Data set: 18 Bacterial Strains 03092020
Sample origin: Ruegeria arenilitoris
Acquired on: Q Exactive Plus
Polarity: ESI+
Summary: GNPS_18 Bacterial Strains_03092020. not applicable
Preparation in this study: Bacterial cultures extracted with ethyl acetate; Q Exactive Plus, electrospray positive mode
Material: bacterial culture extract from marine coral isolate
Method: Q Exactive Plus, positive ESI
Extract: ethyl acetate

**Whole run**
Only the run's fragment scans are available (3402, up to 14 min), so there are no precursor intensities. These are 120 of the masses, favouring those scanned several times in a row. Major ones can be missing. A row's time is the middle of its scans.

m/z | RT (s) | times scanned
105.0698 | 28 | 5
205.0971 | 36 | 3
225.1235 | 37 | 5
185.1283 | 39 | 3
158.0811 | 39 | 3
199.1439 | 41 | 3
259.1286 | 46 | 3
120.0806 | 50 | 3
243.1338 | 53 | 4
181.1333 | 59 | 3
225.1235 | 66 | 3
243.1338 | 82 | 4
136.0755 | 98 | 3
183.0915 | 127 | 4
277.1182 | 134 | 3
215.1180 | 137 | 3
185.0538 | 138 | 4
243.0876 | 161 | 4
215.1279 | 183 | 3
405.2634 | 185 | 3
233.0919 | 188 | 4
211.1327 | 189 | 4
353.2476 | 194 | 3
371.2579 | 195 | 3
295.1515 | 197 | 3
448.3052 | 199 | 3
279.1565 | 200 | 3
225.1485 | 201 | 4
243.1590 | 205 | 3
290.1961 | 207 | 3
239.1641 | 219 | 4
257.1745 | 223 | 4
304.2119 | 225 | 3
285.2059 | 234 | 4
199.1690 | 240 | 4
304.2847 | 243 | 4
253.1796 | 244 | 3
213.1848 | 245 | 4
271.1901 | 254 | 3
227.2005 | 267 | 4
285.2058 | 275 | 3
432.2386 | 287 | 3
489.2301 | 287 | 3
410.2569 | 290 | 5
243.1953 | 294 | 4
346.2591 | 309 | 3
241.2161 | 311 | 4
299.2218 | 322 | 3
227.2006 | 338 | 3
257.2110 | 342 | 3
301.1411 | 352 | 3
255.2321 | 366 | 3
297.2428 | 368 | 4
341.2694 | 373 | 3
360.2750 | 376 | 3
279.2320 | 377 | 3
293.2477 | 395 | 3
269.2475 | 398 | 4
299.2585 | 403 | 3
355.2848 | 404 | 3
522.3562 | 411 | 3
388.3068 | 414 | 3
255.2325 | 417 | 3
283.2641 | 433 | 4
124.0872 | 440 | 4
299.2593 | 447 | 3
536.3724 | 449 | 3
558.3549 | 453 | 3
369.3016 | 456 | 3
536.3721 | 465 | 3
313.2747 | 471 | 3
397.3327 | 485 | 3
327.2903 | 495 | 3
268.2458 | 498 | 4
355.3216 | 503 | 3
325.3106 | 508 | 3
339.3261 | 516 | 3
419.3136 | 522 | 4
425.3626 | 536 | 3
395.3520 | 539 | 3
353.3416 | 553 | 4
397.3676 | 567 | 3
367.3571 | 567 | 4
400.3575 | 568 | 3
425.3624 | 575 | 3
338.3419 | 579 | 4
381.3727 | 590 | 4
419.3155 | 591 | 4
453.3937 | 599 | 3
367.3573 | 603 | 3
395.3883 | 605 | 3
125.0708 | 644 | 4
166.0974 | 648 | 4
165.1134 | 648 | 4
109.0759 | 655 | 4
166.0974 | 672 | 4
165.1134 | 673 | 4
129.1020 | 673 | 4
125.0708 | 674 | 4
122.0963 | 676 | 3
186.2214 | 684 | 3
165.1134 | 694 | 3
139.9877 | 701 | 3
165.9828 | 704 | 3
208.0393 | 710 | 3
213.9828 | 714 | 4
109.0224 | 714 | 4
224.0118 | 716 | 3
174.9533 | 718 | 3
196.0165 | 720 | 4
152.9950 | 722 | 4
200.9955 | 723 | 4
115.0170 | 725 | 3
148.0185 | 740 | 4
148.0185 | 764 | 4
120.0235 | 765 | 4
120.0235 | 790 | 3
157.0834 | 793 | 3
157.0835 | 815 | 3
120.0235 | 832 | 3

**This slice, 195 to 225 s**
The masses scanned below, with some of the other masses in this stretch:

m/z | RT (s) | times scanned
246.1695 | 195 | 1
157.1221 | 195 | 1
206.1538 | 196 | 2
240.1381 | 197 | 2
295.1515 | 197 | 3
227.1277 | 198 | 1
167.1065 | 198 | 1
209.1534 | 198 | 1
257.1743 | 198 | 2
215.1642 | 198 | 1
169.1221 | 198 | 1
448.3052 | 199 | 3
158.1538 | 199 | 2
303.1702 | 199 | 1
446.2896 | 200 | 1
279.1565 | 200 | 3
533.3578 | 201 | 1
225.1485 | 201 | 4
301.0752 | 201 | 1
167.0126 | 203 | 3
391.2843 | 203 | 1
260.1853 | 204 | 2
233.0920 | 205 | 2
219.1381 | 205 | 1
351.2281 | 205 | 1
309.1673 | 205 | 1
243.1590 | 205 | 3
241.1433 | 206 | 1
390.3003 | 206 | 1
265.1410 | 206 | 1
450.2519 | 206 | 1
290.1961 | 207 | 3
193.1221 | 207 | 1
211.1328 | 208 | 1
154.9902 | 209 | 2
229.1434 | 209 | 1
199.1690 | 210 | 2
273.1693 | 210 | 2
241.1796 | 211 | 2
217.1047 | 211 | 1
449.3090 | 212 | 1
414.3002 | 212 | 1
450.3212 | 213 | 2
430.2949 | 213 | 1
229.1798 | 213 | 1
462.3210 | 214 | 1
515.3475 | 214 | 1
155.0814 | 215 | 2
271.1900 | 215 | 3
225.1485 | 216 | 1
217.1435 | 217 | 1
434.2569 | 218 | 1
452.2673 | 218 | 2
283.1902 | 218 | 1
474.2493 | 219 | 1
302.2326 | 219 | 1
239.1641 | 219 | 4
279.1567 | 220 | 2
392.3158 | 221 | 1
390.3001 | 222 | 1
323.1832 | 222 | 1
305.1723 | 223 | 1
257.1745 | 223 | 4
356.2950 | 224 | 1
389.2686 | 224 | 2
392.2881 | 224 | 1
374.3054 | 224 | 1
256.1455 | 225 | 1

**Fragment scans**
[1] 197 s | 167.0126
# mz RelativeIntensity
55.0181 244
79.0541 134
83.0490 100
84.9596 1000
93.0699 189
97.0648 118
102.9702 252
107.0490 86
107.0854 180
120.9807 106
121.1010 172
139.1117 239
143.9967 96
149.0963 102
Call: Likely calcium adduct ion: CaC5H7N2O2+. This scan alone may not settle the call.

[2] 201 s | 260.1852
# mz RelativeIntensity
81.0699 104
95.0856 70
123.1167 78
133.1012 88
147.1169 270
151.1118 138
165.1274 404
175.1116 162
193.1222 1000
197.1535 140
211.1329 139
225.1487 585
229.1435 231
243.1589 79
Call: Ion formula C13H26NO4+; adduct and structure open.
Peaks: 243.1589 C13H23O4+ | 229.1435 C12H21O4+ | 225.1487 C13H21O3+ | 211.1329 C12H19O3+ | 197.1535 C12H21O2+ | 193.1222 C12H17O2+ | 175.1116 C12H15O+ | 165.1274 C11H17O+ | 151.1118 C10H15O+ | 147.1169 C11H15+ | 133.1012 C10H13+ | 123.1167 C9H15+ | 95.0856 C7H11+ | 81.0699 C6H9+

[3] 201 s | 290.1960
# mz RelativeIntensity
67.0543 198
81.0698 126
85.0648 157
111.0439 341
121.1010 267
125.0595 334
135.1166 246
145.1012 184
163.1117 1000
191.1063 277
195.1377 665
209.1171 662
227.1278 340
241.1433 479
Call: Ion C14H28NO5+, likely [M+NH4]+ of C14H24O5; structure open.
Peaks: 241.1433 C13H21O4+ | 227.1278 C12H19O4+ | 209.1171 C12H17O3+ | 195.1377 C12H19O2+ | 191.1063 C12H15O2+ | 163.1117 C11H15O+ | 145.1012 C11H13+ | 135.1166 C10H15+ | 125.0595 C7H9O2+ | 121.1010 C9H13+ | 111.0439 C6H7O2+ | 85.0648 C5H9O+ | 81.0698 C6H9+ | 67.0543 C5H7+
Candidates for C14H24O5 [M+NH4]+, with the chance of each: dimethyl 6-oxododecanedioate, COC(=O)CCCCCC(=O)CCCCC(=O)OC: 0.10 | none of these: 0.90

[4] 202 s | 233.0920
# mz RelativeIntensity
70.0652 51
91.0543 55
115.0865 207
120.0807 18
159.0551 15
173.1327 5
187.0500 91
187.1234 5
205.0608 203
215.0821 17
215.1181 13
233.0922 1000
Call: [M+H]+ of C12H12N2O3, probably nalidixic acid, CCn1cc(C(=O)O)c(=O)c2ccc(C)nc21. Class: Diazanaphthalenes.
Peaks: 233.0922 C12H13N2O3+ (precursor) | 215.0821 C12H11N2O2+ | 205.0608 C10H9N2O3+ | 187.0500 C10H7N2O2+ | 159.0551 C9H7N2O+ | 120.0807 C8H10N+ | 91.0543 C7H7+ | 70.0652 C4H8N+
Candidates for C12H12N2O3 [M+H]+, with the chance of each: nalidixic acid, CCn1cc(C(=O)O)c(=O)c2ccc(C)nc21: 0.86 | 1-ethyl-7-methyl-4-oxo-1,8-naphthyridine-2-carboxylic acid, CCn1c(C(=O)O)cc(=O)c2ccc(C)nc21: 0.06 | none of these: 0.08

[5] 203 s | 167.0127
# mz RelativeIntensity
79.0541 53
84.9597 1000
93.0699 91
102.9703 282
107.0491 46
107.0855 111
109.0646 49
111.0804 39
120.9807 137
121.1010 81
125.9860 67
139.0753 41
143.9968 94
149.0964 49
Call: Likely calcium adduct ion: CaC5H7N2O2+. This scan alone may not settle the call.

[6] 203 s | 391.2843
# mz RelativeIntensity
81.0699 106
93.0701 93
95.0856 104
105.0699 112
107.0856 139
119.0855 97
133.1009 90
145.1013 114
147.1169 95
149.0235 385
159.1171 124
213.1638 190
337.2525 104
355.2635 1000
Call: Level 2: cholic acid | C24H40O5 | [M+H-H2O]+ | CC(CCC(=O)O)C1CCC2C3C(O)CC4CC(O)CCC4(C)C3CC(O)C12C.
Peaks: 355.2635 C24H35O2+ | 337.2525 C24H33O+ | 213.1638 C16H21+ | 159.1171 C12H15+ | 149.0235 C8H5O3+ | 147.1169 C11H15+ | 145.1013 C11H13+ | 133.1009 C10H13+ | 119.0855 C9H11+ | 107.0856 C8H11+ | 105.0699 C8H9+ | 95.0856 C7H11+ | 93.0701 C7H9+ | 81.0699 C6H9+

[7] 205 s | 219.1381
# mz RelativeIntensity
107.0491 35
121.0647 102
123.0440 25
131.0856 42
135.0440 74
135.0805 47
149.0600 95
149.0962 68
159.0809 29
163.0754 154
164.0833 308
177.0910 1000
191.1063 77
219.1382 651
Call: Ion formula C14H19O2+; adduct and structure open.
Peaks: 219.1382 C14H19O2+ (precursor) | 191.1063 C12H15O2+ | 177.0910 C11H13O2+ | 164.0833 C10H12O2+• | 163.0754 C10H11O2+ | 149.0962 C10H13O+ | 149.0600 C9H9O2+ | 135.0805 C9H11O+ | 135.0440 C8H7O2+ | 131.0856 C10H11+ | 121.0647 C8H9O+
Candidates for C14H18O2 [M+H]+, with the chance of each: 2,2,7,7-tetramethyl-3,6-dihydrofuro[3,2-g][1]benzofuran, CC1(C)Cc2ccc3c(c2O1)OC(C)(C)C3: 0.12 | 3,8-dimethyl-2,3,4,7,8,9-hexahydropyrano[2,3-g]chromene, CC1COc2cc3c(cc2C1)OCC(C)C3: 0.05 | 2,2-dimethyl-7-(2-methylprop-2-enoxy)-3H-1-benzofuran, C=C(C)COc1cccc2c1OC(C)(C)C2: 0.04 | none of these: 0.79

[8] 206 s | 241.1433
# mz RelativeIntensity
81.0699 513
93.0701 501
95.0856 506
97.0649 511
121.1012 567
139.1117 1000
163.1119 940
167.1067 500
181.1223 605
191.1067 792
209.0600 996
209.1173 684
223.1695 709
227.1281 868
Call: Ion formula C13H21O4+; adduct and structure open.
Peaks: 227.1281 C12H19O4+ | 209.1173 C12H17O3+ | 191.1067 C12H15O2+ | 181.1223 C11H17O2+ | 167.1067 C10H15O2+ | 163.1119 C11H15O+ | 139.1117 C9H15O+ | 121.1012 C9H13+ | 97.0649 C6H9O+ | 95.0856 C7H11+ | 93.0701 C7H9+ | 81.0699 C6H9+

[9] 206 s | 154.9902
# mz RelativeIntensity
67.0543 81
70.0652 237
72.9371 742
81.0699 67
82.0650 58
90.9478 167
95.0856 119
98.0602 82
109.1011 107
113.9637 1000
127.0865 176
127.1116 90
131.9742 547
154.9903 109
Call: Likely iron adduct ion: FeC4H7N2O+.

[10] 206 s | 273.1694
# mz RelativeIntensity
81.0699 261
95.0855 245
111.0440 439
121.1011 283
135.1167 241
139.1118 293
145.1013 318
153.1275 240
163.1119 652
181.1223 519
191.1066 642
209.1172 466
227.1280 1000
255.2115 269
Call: Elutes with scan 3, and the two masses fit one molecule, C14H24O5, as [M+NH4]+ there and [M+H]+ here. So this ion is probably C14H25O5+.
Peaks: 227.1280 C12H19O4+ | 209.1172 C12H17O3+ | 191.1066 C12H15O2+ | 181.1223 C11H17O2+ | 163.1119 C11H15O+ | 153.1275 C10H17O+ | 145.1013 C11H13+ | 139.1118 C9H15O+ | 135.1167 C10H15+ | 121.1011 C9H13+ | 111.0440 C6H7O2+ | 95.0855 C7H11+ | 81.0699 C6H9+

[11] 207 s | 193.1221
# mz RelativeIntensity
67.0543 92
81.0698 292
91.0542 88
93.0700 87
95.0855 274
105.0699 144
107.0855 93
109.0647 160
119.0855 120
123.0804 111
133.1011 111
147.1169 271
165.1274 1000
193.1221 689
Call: Ion formula C12H17O2+; adduct and structure open.
Peaks: 193.1221 C12H17O2+ (precursor) | 165.1274 C11H17O+ | 147.1169 C11H15+ | 133.1011 C10H13+ | 123.0804 C8H11O+ | 119.0855 C9H11+ | 109.0647 C7H9O+ | 107.0855 C8H11+ | 105.0699 C8H9+ | 95.0855 C7H11+ | 93.0700 C7H9+ | 91.0542 C7H7+ | 81.0698 C6H9+ | 67.0543 C5H7+

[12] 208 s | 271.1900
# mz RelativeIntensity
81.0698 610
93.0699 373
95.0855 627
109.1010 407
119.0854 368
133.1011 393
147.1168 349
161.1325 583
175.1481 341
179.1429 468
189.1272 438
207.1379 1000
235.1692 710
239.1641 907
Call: Ion C15H27O4+, likely [M+H]+ of C15H26O4; structure open.
Peaks: 239.1641 C14H23O3+ | 235.1692 C15H23O2+ | 207.1379 C13H19O2+ | 189.1272 C13H17O+ | 179.1429 C12H19O+ | 175.1481 C13H19+ | 161.1325 C12H17+ | 147.1168 C11H15+ | 133.1011 C10H13+ | 119.0854 C9H11+ | 109.1010 C8H13+ | 95.0855 C7H11+ | 93.0699 C7H9+ | 81.0698 C6H9+

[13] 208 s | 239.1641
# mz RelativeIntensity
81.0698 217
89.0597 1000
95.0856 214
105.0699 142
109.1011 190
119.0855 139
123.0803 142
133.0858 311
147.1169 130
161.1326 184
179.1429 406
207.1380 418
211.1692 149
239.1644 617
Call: Ion formula C14H23O3+; adduct and structure open.
Peaks: 239.1644 C14H23O3+ (precursor) | 211.1692 C13H23O2+ | 207.1380 C13H19O2+ | 179.1429 C12H19O+ | 161.1326 C12H17+ | 147.1169 C11H15+ | 123.0803 C8H11O+ | 119.0855 C9H11+ | 109.1011 C8H13+ | 105.0699 C8H9+ | 95.0856 C7H11+ | 81.0698 C6H9+

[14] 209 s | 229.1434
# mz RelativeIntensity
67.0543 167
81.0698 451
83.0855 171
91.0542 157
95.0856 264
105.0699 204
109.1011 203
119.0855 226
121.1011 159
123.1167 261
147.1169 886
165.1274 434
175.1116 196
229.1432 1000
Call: FA 12:2;O2, C12H20O4, [M+H]+ (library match).
Peaks: 229.1432 C12H21O4+ (precursor) | 175.1116 C12H15O+ | 165.1274 C11H17O+ | 147.1169 C11H15+ | 123.1167 C9H15+ | 121.1011 C9H13+ | 119.0855 C9H11+ | 109.1011 C8H13+ | 105.0699 C8H9+ | 95.0856 C7H11+ | 91.0542 C7H7+ | 83.0855 C6H11+ | 81.0698 C6H9+ | 67.0543 C5H7+

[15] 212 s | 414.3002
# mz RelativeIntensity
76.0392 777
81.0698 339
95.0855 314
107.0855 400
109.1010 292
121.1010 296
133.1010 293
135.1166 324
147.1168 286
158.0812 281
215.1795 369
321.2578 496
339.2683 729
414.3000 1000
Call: Ion formula C26H40NO3+; adduct and structure open. Possibly formed in the source.
Peaks: 414.3000 C26H40NO3+ (precursor) | 339.2683 C24H35O+ | 321.2578 C24H33+ | 215.1795 C16H23+ | 158.0812 C7H12NO3+ | 147.1168 C11H15+ | 135.1166 C10H15+ | 133.1010 C10H13+ | 121.1010 C9H13+ | 109.1010 C8H13+ | 107.0855 C8H11+ | 95.0855 C7H11+ | 81.0698 C6H9+ | 76.0392 C2H6NO2+

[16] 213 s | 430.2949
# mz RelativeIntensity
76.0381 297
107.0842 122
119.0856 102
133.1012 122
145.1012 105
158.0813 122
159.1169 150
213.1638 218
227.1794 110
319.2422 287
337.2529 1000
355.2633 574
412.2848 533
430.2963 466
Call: Ion formula C26H40NO4+; adduct and structure open. Class: Steroids and steroid derivatives.
Peaks: 430.2963 C26H40NO4+ (precursor) | 412.2848 C26H38NO3+ | 355.2633 C24H35O2+ | 337.2529 C24H33O+ | 319.2422 C24H31+ | 227.1794 C17H23+ | 213.1638 C16H21+ | 159.1169 C12H15+ | 158.0813 C7H12NO3+ | 145.1012 C11H13+ | 133.1012 C10H13+ | 119.0856 C9H11+

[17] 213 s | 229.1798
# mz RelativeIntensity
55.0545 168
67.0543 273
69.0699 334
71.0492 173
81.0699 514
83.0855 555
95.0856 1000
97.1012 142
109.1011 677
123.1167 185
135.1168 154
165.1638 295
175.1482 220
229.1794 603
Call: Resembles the [M+H-H2O]+ spectrum of Dodecanedioic acid (O=C(O)CCCCCCCCCCC(=O)O, m/z 213.1485); the precursor differs by +CH4. Ion formula C13H25O3+. Treat the relationship as a lead only.
Peaks: 229.1794 C13H25O3+ (precursor) | 175.1482 C13H19+ | 165.1638 C12H21+ | 135.1168 C10H15+ | 123.1167 C9H15+ | 109.1011 C8H13+ | 97.1012 C7H13+ | 95.0856 C7H11+ | 83.0855 C6H11+ | 81.0699 C6H9+ | 71.0492 C4H7O+ | 69.0699 C5H9+ | 67.0543 C5H7+ | 55.0545 C4H7+

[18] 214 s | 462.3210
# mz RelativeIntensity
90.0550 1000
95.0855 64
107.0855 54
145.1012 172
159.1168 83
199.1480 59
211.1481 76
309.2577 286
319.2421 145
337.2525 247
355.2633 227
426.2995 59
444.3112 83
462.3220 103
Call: Ion C27H44NO5+, likely [M+H]+ of C27H43NO5; structure open. Class: Steroids and steroid derivatives.
Peaks: 462.3220 C27H44NO5+ (precursor) | 444.3112 C27H42NO4+ | 426.2995 C27H40NO3+ | 355.2633 C24H35O2+ | 337.2525 C24H33O+ | 319.2421 C24H31+ | 309.2577 C23H33+ | 211.1481 C16H19+ | 199.1480 C15H19+ | 159.1168 C12H15+ | 145.1012 C11H13+ | 107.0855 C8H11+ | 95.0855 C7H11+ | 90.0550 C3H8NO2+

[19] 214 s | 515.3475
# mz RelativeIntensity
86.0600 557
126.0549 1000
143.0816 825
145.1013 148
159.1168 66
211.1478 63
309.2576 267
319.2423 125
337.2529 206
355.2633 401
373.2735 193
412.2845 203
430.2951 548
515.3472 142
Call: Ion formula C30H47N2O5+; adduct and structure open. Class: Steroids and steroid derivatives.
Peaks: 515.3472 C30H47N2O5+ (precursor) | 430.2951 C26H40NO4+ | 412.2845 C26H38NO3+ | 373.2735 C24H37O3+ | 355.2633 C24H35O2+ | 337.2529 C24H33O+ | 319.2423 C24H31+ | 309.2576 C23H33+ | 211.1478 C16H19+ | 159.1168 C12H15+ | 145.1013 C11H13+ | 143.0816 C6H11N2O2+ | 126.0549 C6H8NO2+ | 86.0600 C4H8NO+

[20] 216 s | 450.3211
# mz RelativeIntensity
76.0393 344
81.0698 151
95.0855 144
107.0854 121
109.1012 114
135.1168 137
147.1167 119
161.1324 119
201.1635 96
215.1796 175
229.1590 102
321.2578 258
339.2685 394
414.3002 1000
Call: [M+H]+ of C26H43NO5: Glycoursodeoxycholic acid, CC(CCC(=O)NCC(=O)O)C1CCC2C3C(O)CC4CC(O)CCC4(C)C3CCC12C, or an isomer much like it. Class: Steroids and steroid derivatives.
Peaks: 414.3002 C26H40NO3+ | 339.2685 C24H35O+ | 321.2578 C24H33+ | 229.1590 C16H21O+ | 215.1796 C16H23+ | 201.1635 C15H21+ | 161.1324 C12H17+ | 147.1167 C11H15+ | 135.1168 C10H15+ | 109.1012 C8H13+ | 107.0854 C8H11+ | 95.0855 C7H11+ | 81.0698 C6H9+ | 76.0393 C2H6NO2+
Candidates for C26H43NO5 [M+H]+, with the chance of each: Glycoursodeoxycholic acid, CC(CCC(=O)NCC(=O)O)C1CCC2C3C(O)CC4CC(O)CCC4(C)C3CCC12C: 0.35 | glycodeoxycholic acid, CC(CCC(=O)NCC(=O)O)C1CCC2C3CCC4CC(O)CCC4(C)C3CC(O)C12C: 0.10 | Glycohyodeoxycholic acid, CC(CCC(=O)NCC(=O)O)C1CCC2C3CC(O)C4CC(O)CCC4(C)C3CCC12C: 0.05 | none of these: 0.50

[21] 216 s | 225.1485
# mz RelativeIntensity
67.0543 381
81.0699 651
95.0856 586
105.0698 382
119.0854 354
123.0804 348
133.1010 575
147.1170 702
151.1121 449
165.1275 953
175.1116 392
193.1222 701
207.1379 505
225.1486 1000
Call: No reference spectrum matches. No confident formula. Mass differences fit H2O to 207.1379, CH4O to 193.1222, C2H4O2 to 165.1275. Small ions: 165.1275 C11H17O+, 151.1121 C10H15O+, 147.1170 C11H15+, 133.1010 C10H13+, 123.0804 C8H11O+, 119.0854 C9H11+, 105.0698 C8H9+, 95.0856 C7H11+, 81.0699 C6H9+, 67.0543 C5H7+.

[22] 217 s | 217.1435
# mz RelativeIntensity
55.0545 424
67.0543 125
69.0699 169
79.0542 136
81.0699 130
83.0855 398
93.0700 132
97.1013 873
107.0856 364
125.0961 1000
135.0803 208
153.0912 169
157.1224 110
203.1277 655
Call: [M+H]+ of C11H20O4; best candidate, uncertain: Dimethyl azelate, COC(=O)CCCCCCCC(=O)OC. Class: Fatty Acyls.
Peaks: 203.1277 C10H19O4+ | 157.1224 C9H17O2+ | 153.0912 C9H13O2+ | 135.0803 C9H11O+ | 125.0961 C8H13O+ | 107.0856 C8H11+ | 97.1013 C7H13+ | 93.0700 C7H9+ | 83.0855 C6H11+ | 81.0699 C6H9+ | 79.0542 C6H7+ | 69.0699 C5H9+ | 67.0543 C5H7+ | 55.0545 C4H7+
Candidates for C11H20O4 [M+H]+, with the chance of each: Dimethyl azelate, COC(=O)CCCCCCCC(=O)OC: 0.69 | 10-Methoxy-10-oxodecanoic acid, COC(=O)CCCCCCCCC(=O)O: 0.04 | none of these: 0.27

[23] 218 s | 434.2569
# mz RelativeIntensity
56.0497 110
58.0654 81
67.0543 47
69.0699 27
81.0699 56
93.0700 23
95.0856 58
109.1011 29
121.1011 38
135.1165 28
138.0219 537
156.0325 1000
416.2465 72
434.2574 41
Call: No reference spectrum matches. Candidate ion formulas, none certain: C21H40NO6S+ 0.89. The first would be C21H39NO6S as [M+H]+. Under C21H40NO6S+: assigned ions: 416.2465 C21H38NO5S+, 156.0325 C3H10NO4S+, 138.0219 C3H8NO3S+, 95.0856 C7H11+, 81.0699 C6H9+, 67.0543 C5H7+, 58.0654 C3H8N+, 56.0497 C3H6N+.

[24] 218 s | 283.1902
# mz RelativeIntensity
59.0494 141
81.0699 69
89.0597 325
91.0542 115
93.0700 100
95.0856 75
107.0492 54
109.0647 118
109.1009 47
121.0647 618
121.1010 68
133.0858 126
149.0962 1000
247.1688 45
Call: Ion C16H27O4+, likely [M+H]+ of C16H26O4; structure open.
Peaks: 247.1688 C16H23O2+ | 149.0962 C10H13O+ | 121.1010 C9H13+ | 121.0647 C8H9O+ | 109.1009 C8H13+ | 109.0647 C7H9O+ | 107.0492 C7H7O+ | 95.0856 C7H11+ | 93.0700 C7H9+ | 91.0542 C7H7+ | 81.0699 C6H9+ | 59.0494 C3H7O+

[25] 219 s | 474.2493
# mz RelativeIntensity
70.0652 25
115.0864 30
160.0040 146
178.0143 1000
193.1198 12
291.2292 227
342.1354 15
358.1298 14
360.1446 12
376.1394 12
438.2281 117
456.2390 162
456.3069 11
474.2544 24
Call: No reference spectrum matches. No confident formula. Mass differences fit H2O to 456.2390, 2 H2O to 438.2281.

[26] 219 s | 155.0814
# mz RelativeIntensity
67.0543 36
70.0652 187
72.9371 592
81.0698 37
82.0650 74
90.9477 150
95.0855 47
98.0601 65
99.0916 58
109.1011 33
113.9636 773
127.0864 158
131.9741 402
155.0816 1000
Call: Ion formula C7H11N2O2+; adduct and structure open. Much of the strong signal is not assigned to this ion.

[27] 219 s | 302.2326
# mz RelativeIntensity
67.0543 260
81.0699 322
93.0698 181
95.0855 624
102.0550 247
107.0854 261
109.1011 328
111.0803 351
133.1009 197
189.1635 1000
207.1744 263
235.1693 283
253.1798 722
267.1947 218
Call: Ion formula C16H32NO4+; adduct and structure open.
Peaks: 267.1947 C16H27O3+ | 253.1798 C15H25O3+ | 235.1693 C15H23O2+ | 207.1744 C14H23O+ | 189.1635 C14H21+ | 133.1009 C10H13+ | 111.0803 C7H11O+ | 109.1011 C8H13+ | 107.0854 C8H11+ | 95.0855 C7H11+ | 93.0698 C7H9+ | 81.0699 C6H9+ | 67.0543 C5H7+

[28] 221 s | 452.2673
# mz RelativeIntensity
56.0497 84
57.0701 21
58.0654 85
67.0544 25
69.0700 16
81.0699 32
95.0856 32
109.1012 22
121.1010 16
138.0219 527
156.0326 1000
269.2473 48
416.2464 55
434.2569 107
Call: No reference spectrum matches. Candidate ion formulas, none certain: C21H42NO7S+ 0.88. The first would be C21H41NO7S as [M+H]+. Under C21H42NO7S+: fragment formulas: 434.2569 C21H40NO6S+, 416.2464 C21H38NO5S+, 269.2473 C17H33O2+, 156.0326 C3H10NO4S+, 138.0219 C3H8NO3S+, 58.0654 C3H8N+, 56.0497 C3H6N+. Mass differences fit H2O to 434.2569.

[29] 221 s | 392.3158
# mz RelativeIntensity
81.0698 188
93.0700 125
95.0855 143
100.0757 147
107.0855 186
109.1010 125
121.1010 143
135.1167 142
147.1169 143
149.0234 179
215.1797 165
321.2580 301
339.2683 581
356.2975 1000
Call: Ion formula C24H42NO3+; adduct and structure open. Class: Steroids and steroid derivatives.
Peaks: 339.2683 C24H35O+ | 321.2580 C24H33+ | 215.1797 C16H23+ | 149.0234 C8H5O3+ | 147.1169 C11H15+ | 135.1167 C10H15+ | 121.1010 C9H13+ | 109.1010 C8H13+ | 107.0855 C8H11+ | 100.0757 C5H10NO+ | 95.0855 C7H11+ | 93.0700 C7H9+ | 81.0698 C6H9+

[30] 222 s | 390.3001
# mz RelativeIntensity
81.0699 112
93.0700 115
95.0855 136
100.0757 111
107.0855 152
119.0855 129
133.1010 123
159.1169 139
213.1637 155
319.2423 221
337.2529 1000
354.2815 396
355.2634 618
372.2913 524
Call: Ion formula C24H40NO3+; adduct and structure open. Class: Steroids and steroid derivatives.
Peaks: 372.2913 C24H38NO2+ | 355.2634 C24H35O2+ | 337.2529 C24H33O+ | 319.2423 C24H31+ | 213.1637 C16H21+ | 159.1169 C12H15+ | 133.1010 C10H13+ | 119.0855 C9H11+ | 107.0855 C8H11+ | 100.0757 C5H10NO+ | 95.0855 C7H11+ | 93.0700 C7H9+ | 81.0699 C6H9+

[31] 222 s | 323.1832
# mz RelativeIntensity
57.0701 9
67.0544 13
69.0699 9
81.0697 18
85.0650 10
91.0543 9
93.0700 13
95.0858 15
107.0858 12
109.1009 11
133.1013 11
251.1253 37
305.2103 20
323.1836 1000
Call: Tentative composition C16H28NaO5+.
Peaks: 323.1836 C16H28NaO5+ (precursor) | 251.1253 C12H20NaO4+ | 133.1013 C10H13+ | 109.1009 C8H13+ | 107.0858 C8H11+ | 95.0858 C7H11+ | 93.0700 C7H9+ | 91.0543 C7H7+ | 85.0650 C5H9O+ | 81.0697 C6H9+ | 69.0699 C5H9+ | 67.0544 C5H7+ | 57.0701 C4H9+

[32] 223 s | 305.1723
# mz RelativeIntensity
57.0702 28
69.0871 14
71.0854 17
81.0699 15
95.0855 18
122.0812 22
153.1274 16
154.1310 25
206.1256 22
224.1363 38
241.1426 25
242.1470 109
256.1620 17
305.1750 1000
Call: Elutes with scan 24, and together they fit one molecule, C16H26O4, as [M+H]+ there and [M+Na]+ here. From this scan alone: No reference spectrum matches. No confident formula. Small ions: 153.1274 C10H17O+, 122.0812 C4H12NO3+, 95.0855 C7H11+, 81.0699 C6H9+, 71.0854 C5H11+, 57.0702 C4H9+.

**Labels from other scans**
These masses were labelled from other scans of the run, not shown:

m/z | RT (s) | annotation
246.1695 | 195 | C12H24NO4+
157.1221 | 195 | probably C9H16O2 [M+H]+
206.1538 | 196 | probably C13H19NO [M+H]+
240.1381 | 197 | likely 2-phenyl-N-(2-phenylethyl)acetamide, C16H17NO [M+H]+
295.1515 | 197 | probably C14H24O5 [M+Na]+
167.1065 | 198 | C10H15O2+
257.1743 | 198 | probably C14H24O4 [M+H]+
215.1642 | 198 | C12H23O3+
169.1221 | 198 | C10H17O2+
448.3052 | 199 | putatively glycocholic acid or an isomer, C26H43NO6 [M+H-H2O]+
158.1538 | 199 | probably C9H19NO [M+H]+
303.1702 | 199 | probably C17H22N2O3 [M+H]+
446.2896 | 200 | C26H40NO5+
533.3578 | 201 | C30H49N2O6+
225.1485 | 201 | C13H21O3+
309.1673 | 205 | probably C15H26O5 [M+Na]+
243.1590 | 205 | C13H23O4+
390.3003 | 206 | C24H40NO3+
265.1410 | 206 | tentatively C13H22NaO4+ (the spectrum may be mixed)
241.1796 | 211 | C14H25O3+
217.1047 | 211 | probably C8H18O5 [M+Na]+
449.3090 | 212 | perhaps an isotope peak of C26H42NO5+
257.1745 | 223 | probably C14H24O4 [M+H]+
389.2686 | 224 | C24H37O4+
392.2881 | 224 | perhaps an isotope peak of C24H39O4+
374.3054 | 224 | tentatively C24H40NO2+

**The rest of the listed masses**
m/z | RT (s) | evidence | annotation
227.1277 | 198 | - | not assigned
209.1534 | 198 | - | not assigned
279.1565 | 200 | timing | probably [M+Na]+ of the molecule that gives 257.1743 (C14H24O4)
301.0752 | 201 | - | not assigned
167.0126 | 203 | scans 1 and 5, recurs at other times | probably a calcium adduct ion (perhaps background, or a peak's tail)
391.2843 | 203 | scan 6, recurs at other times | putatively cholic acid, C24H40O5 [M+H-H2O]+ (perhaps background, or a peak's tail)
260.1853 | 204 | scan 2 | C13H26NO4+
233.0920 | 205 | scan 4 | likely nalidixic acid, C12H12N2O3 [M+H]+
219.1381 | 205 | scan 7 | C14H19O2+
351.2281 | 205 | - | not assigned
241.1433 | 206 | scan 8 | C13H21O4+
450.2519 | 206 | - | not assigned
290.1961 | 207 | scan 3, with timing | probably [M+NH4]+ of the molecule that gives 273.1693 (C14H24O5)
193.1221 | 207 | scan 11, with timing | probably [M+H-2H2O]+ of the molecule that gives 229.1434 (putatively FA 12:2;O2)
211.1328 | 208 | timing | probably [M+H-H2O]+ of the molecule that gives 229.1434 (putatively FA 12:2;O2)
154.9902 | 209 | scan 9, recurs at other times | probably an iron adduct ion (perhaps background, or a peak's tail)
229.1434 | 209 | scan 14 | putatively FA 12:2;O2, C12H20O4 [M+H]+
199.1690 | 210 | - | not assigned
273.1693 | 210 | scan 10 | probably C14H24O5 [M+H]+
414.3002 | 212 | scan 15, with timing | probably [M+H-2H2O]+ of the molecule that gives 450.3212 (Glycoursodeoxycholic acid or an isomer)
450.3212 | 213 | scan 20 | Glycoursodeoxycholic acid or an isomer, C26H43NO5 [M+H]+
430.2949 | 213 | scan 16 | C26H40NO4+
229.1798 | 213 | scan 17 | C13H25O3+
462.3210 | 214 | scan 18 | probably C27H43NO5 [M+H]+
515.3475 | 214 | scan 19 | C30H47N2O5+
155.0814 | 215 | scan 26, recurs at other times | probably C7H11N2O2+ (the spectrum may be mixed) (perhaps background, or a peak's tail)
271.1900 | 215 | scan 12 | probably C15H26O4 [M+H]+
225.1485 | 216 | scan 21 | not assigned
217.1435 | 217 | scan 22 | tentatively Dimethyl azelate, C11H20O4 [M+H]+
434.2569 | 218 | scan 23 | not assigned
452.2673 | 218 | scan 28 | not assigned
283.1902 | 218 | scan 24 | probably C16H26O4 [M+H]+
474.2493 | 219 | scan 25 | not assigned
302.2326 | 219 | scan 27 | C16H32NO4+
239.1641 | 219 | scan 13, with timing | probably [M+H-H2O]+ of the molecule that gives 257.1745 (C14H24O4)
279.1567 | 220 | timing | probably [M+Na]+ of the molecule that gives 257.1745 (C14H24O4)
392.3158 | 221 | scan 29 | C24H42NO3+
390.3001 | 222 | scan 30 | C24H40NO3+
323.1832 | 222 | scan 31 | tentatively C16H28NaO5+
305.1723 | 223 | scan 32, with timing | probably [M+Na]+ of the molecule that gives 283.1902 (C16H26O4)
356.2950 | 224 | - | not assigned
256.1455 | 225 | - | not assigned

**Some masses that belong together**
- At 198 s, 2 masses probably come from one molecule, C14H24O4: 257.1743 [M+H]+ and 279.1565 [M+Na]+.
- At 209 s, 3 masses probably come from one molecule, putatively FA 12:2;O2 (C12H20O4): 229.1434 [M+H]+, 211.1328 [M+H-H2O]+ and 193.1221 [M+H-2H2O]+.
- At 210 s, 2 masses probably come from one molecule, C14H24O5: 273.1693 [M+H]+ and 290.1961 [M+NH4]+.
- At 213 s, 2 masses probably come from one molecule, Glycoursodeoxycholic acid or an isomer (C26H43NO5): 450.3212 [M+H]+ and 414.3002 [M+H-2H2O]+.
- At 218 s, 2 masses probably come from one molecule, C16H26O4: 283.1902 [M+H]+ and 305.1723 [M+Na]+.
- At 223 s, 3 masses probably come from one molecule, C14H24O4: 257.1745 [M+H]+, 279.1567 [M+Na]+ and 239.1641 [M+H-H2O]+.